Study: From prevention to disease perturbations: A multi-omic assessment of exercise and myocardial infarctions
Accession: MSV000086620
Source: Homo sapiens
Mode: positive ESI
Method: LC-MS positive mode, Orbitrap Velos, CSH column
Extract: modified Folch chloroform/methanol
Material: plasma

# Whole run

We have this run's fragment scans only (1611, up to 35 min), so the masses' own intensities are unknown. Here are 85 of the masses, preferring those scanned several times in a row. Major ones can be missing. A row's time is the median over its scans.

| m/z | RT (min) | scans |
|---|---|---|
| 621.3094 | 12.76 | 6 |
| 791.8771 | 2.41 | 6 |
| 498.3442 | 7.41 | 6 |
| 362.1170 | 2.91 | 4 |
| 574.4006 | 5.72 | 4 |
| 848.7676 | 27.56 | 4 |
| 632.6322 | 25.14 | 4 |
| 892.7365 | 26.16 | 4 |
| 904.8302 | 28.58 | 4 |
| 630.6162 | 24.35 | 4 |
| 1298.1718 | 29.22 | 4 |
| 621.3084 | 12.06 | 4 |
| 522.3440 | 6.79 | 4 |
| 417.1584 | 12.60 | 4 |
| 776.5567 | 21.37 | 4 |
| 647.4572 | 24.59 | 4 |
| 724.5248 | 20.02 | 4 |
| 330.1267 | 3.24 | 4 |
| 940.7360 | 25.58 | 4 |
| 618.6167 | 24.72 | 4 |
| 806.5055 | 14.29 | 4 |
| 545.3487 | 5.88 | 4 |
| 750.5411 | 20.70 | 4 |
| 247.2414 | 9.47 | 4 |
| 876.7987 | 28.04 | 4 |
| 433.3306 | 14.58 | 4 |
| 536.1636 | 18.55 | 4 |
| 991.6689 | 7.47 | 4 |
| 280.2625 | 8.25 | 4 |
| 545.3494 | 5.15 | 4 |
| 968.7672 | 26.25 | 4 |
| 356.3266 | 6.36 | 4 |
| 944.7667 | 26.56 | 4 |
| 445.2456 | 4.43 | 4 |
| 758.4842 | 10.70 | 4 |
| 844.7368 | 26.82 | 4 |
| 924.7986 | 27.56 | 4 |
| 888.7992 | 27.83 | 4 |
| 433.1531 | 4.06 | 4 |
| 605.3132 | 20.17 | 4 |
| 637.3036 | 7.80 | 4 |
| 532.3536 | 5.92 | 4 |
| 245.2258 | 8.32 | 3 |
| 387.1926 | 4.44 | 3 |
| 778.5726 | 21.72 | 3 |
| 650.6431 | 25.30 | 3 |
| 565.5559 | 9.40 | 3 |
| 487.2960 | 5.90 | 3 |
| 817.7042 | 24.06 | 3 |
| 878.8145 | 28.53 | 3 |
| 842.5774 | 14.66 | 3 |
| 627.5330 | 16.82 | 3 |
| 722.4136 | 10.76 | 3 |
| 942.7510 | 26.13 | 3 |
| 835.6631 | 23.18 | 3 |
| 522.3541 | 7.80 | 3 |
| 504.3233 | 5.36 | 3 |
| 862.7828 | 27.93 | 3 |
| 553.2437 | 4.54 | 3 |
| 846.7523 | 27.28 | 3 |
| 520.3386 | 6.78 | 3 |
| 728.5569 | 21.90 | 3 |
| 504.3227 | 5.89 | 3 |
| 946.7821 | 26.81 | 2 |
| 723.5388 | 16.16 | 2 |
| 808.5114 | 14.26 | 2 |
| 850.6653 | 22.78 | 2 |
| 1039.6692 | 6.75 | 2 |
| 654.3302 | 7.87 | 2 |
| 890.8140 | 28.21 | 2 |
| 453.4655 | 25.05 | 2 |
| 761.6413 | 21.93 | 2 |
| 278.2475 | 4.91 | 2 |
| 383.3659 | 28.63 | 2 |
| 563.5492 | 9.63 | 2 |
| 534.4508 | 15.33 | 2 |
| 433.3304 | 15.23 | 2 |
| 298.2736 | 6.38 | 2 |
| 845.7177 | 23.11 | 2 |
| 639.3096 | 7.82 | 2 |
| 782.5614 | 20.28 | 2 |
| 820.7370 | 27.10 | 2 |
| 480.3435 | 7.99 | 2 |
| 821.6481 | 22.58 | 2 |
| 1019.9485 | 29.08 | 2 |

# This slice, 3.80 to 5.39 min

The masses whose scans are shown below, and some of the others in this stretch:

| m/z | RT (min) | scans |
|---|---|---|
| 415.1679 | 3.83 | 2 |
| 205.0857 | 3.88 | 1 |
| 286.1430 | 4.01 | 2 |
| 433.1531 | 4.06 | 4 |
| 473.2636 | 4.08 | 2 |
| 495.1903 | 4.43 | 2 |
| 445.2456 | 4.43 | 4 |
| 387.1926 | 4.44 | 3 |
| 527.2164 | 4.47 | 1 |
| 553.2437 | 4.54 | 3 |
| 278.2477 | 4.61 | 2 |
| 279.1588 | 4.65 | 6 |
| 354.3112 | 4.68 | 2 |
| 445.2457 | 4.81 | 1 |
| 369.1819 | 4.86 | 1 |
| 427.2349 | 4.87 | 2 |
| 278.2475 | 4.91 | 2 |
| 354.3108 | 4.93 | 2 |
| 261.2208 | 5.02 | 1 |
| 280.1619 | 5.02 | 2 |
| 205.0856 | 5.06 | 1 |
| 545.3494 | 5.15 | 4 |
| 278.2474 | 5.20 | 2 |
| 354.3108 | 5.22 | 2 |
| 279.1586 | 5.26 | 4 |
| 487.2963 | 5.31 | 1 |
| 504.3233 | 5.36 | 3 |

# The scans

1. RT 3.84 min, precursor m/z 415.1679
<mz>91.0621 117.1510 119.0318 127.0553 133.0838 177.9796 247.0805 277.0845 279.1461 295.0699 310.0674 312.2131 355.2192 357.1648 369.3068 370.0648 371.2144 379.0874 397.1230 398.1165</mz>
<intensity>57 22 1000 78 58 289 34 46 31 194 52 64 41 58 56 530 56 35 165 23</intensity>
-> Composition C22H27N2O4S+; not identified further. This scan alone may not settle the call. Some main peaks are unassigned, so the spectrum may be mixed.

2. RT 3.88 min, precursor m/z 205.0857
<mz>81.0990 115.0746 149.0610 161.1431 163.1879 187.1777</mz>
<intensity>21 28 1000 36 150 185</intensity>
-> Composition C12H13O3+; not identified further. This scan alone may not settle the call.

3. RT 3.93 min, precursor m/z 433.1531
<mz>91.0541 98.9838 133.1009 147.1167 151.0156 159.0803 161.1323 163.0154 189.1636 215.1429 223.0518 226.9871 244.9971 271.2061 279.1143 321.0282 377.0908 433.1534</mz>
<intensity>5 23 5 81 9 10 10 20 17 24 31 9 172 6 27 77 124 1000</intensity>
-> Neutral losses: C4H8 to 377.0908. Small ions: 161.1323 C12H17+, 147.1167 C11H15+. Ranked ion formulas (unconfirmed): C19H31O7P2+, score 0.42; C24H27NaO4P+, score 0.12.

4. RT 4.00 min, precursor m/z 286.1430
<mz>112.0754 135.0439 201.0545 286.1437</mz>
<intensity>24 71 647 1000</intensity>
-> Composition C17H20NO3+; not identified further.
Peak assignments:
- 286.1437 C17H20NO3+ precursor
- 201.0545 C12H9O3+ loss of C5H11N
- 135.0439 C8H7O2+

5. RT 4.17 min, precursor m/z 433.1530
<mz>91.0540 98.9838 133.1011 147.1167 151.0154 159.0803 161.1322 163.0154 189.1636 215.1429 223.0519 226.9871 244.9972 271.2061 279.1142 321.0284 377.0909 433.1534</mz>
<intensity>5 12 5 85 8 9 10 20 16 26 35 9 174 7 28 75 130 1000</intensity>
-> Neutral losses: C4H8 to 377.0909. Small ions: 161.1322 C12H17+, 147.1167 C11H15+. Ranked ion formulas (unconfirmed): C19H31O7P2+, score 0.42; C24H27NaO4P+, score 0.12.

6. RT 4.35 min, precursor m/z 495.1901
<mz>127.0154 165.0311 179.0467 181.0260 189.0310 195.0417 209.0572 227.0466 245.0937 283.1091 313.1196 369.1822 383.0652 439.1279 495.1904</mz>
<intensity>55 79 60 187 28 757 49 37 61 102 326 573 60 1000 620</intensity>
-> Neutral losses: C4H8 to 439.1279. Ranked ion formulas (unconfirmed): C21H37O9P2+, score 0.78. Top candidate: [M+H]+ of C21H36O9P2. Under C21H37O9P2+: assigned product ions: 439.1279 C17H29O9P2+, 383.0652 C13H21O9P2+, 369.1822 C19H30O5P+, 313.1196 C15H22O5P+, 283.1091 C14H20O4P+, 245.0937 C11H18O4P+, 209.0572 C7H14O5P+, 195.0417 C6H12O5P+, 181.0260 C5H10O5P+, 179.0467 C6H12O4P+, 165.0311 C5H10O4P+, 127.0154 C2H8O4P+.

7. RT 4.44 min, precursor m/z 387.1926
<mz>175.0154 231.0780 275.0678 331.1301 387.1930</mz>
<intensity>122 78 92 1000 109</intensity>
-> Neutral losses: C4H8 to 331.1301. Ranked ion formulas (unconfirmed): C19H32O6P+, score 0.22.

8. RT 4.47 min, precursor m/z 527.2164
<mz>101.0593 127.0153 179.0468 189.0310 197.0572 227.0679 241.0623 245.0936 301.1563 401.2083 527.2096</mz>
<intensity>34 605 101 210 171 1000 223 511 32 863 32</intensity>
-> C22H41O10P2+; most likely C22H40O10P2 as [M+H]+. No structure assigned.
Ranked candidates for C22H40O10P2 [M+H]+:
- COP(=O)(OC)OCC(CO)(CO)COP(=O)(OC)Oc1ccc(C(C)(C)C)cc1C(C)(C)C (in silico) 0.14
- other 0.86
Peak assignments:
- 401.2083 C20H34O6P+
- 245.0936 C11H18O4P+
- 241.0623 C11H14O4P+
- 227.0679 C7H16O6P+
- 197.0572 C6H14O5P+
- 189.0310 C7H10O4P+
- 179.0468 C6H12O4P+
- 127.0153 C2H8O4P+

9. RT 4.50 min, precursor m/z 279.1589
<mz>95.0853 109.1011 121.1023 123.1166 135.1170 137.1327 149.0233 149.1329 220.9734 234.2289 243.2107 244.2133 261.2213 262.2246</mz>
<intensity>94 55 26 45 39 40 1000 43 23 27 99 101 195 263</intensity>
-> C16H23O4+; most likely C16H22O4 as [M+H]+. No structure assigned.
Peak assignments:
- 149.1329 C11H17+
- 149.0233 C8H5O3+
- 123.1166 C9H15+
- 109.1011 C8H13+
- 95.0853 C7H11+

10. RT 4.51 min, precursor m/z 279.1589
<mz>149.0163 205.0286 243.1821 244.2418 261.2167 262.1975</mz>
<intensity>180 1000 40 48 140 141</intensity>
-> Composition C16H23O4+; not identified further. This scan alone may not settle the call. Some main peaks are unassigned, so the spectrum may be mixed.

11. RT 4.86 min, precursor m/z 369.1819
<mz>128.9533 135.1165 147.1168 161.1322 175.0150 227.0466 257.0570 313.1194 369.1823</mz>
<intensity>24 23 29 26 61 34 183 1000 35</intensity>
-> Neutral losses: C4H8 to 313.1194. Ranked ion formulas (unconfirmed): C19H30O5P+, score 0.47.

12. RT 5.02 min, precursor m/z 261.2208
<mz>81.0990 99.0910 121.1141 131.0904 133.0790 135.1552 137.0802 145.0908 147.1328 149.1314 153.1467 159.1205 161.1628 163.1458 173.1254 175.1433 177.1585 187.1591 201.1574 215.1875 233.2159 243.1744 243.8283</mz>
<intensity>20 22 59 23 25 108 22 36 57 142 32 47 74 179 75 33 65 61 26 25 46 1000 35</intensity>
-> Composition C18H29O+; not identified further. This scan alone may not settle the call. Some main peaks are unassigned, so the spectrum may be mixed.

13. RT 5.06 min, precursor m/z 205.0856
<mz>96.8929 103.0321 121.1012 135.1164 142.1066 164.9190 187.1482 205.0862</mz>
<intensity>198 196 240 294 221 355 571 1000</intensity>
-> Ion formula probably C12H13O3+. This scan alone may not settle the call.

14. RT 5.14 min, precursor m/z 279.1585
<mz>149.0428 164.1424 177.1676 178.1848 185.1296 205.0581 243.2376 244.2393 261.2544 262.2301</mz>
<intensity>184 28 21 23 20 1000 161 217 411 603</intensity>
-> Composition C16H23O4+; not identified further. This scan alone may not settle the call. Some main peaks are unassigned, so the spectrum may be mixed.

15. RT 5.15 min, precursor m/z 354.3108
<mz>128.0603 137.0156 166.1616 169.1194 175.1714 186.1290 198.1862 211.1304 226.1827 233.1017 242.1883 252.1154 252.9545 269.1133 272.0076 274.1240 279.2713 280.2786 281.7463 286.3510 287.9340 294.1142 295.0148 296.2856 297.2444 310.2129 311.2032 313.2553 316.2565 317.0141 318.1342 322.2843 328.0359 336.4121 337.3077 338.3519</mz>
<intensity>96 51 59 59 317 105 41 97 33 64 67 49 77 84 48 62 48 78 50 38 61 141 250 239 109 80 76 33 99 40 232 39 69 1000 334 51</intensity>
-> Ion formula probably C20H40N3O2+. This scan alone may not settle the call.

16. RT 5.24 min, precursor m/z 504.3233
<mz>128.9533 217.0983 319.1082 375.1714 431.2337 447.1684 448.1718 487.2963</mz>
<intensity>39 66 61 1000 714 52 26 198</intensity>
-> Ion formula probably C29H47NO4P+.
Ranked candidates for C29H43O4P [M+NH4]+:
- CC(C)(C)c1cc2c(c(C(C)(C)C)c1)OP(=O)(O)Oc1c(cc(C(C)(C)C)cc1C(C)(C)C)C2 0.47
- other 0.53
Peak assignments:
- 487.2963 C29H44O4P+ loss of NH3
- 431.2337 C25H36O4P+ loss of C4H11N
- 375.1714 C21H28O4P+
- 319.1082 C17H20O4P+
- 217.0983 C10H18O3P+

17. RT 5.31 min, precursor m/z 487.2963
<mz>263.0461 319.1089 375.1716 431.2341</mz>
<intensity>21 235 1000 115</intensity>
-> [M+H]+ of C29H43O4P; best candidate, uncertain: CC(C)(C)c1cc2c(c(C(C)(C)C)c1)OP(=O)(O)Oc1c(cc(C(C)(C)C)cc1C(C)(C)C)C2.
Ranked candidates for C29H43O4P [M+H]+:
- CC(C)(C)c1cc2c(c(C(C)(C)C)c1)OP(=O)(O)Oc1c(cc(C(C)(C)C)cc1C(C)(C)C)C2 0.54
- CC(C)(C)c1ccc2c(C(C)(C)C)c1Cc1c(C(C)(C)C)ccc(c1C(C)(C)C)OP(=O)(O)O2 0.04
- COP1(=O)Oc2c(cc(C(C)(C)C)cc2C(C)(C)C)-c2cc(C(C)(C)C)cc(C(C)(C)C)c2O1 0.04
- CC(C)(C)c1cc2c(c(C(C)(C)C)c1)Cc1c(cc(C(C)(C)C)cc1C(C)(C)C)OP(=O)(O)O2 0.04
- other 0.34
Peak assignments:
- 431.2341 C25H36O4P+ loss of C4H8
- 375.1716 C21H28O4P+
- 319.1089 C17H20O4P+

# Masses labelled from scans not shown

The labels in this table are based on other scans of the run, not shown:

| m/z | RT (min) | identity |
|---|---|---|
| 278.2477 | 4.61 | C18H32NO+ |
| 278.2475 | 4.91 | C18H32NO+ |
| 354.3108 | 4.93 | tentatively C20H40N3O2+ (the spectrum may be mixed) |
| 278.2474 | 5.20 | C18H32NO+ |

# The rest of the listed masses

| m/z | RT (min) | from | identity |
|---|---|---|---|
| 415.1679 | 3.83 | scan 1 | probably C22H27N2O4S+ (the spectrum may be mixed) |
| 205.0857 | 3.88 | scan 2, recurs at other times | probably C12H13O3+ (perhaps background, or a peak's tail) |
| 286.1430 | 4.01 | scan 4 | C17H20NO3+ |
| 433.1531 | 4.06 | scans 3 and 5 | unknown |
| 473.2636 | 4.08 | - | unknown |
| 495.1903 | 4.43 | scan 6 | unknown |
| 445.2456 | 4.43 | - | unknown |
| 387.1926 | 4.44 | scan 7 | unknown |
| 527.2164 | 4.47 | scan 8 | probably C22H40O10P2 [M+H]+ |
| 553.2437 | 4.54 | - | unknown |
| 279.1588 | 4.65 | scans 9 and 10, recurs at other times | probably C16H22O4 [M+H]+ (perhaps background, or a peak's tail) |
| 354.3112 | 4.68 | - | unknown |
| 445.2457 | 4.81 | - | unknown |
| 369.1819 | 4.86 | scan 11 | unknown |
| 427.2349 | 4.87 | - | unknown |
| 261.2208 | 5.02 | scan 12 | probably C18H29O+ (the spectrum may be mixed) |
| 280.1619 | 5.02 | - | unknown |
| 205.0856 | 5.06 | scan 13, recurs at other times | tentatively C12H13O3+ (perhaps background, or a peak's tail) |
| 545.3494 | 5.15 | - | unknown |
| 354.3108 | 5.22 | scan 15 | tentatively C20H40N3O2+ |
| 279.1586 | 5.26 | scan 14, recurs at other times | probably C16H23O4+ (the spectrum may be mixed) (perhaps background, or a peak's tail) |
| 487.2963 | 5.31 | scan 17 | tentatively CC(C)(C)c1cc2c(c(C(C)(C)C)c1)OP(=O)(O)Oc1c(cc(C(C)(C)C)cc1C(C)(C)C)C2, C29H43O4P [M+H]+, usually a lab contaminant |
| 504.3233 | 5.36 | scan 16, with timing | probably [M+NH4]+ of the molecule that gives 487.2963 (C29H43O4P), usually a lab contaminant |

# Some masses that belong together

- At 5.31 min, 2 masses probably come from one molecule, tentatively CC(C)(C)c1cc2c(c(C(C)(C)C)c1)OP(=O)(O)Oc1c(cc(C(C)(C)C)cc1C(C)(C)C)C2 (C29H43O4P), usually a lab contaminant: 487.2963 [M+H]+ and 504.3233 [M+NH4]+.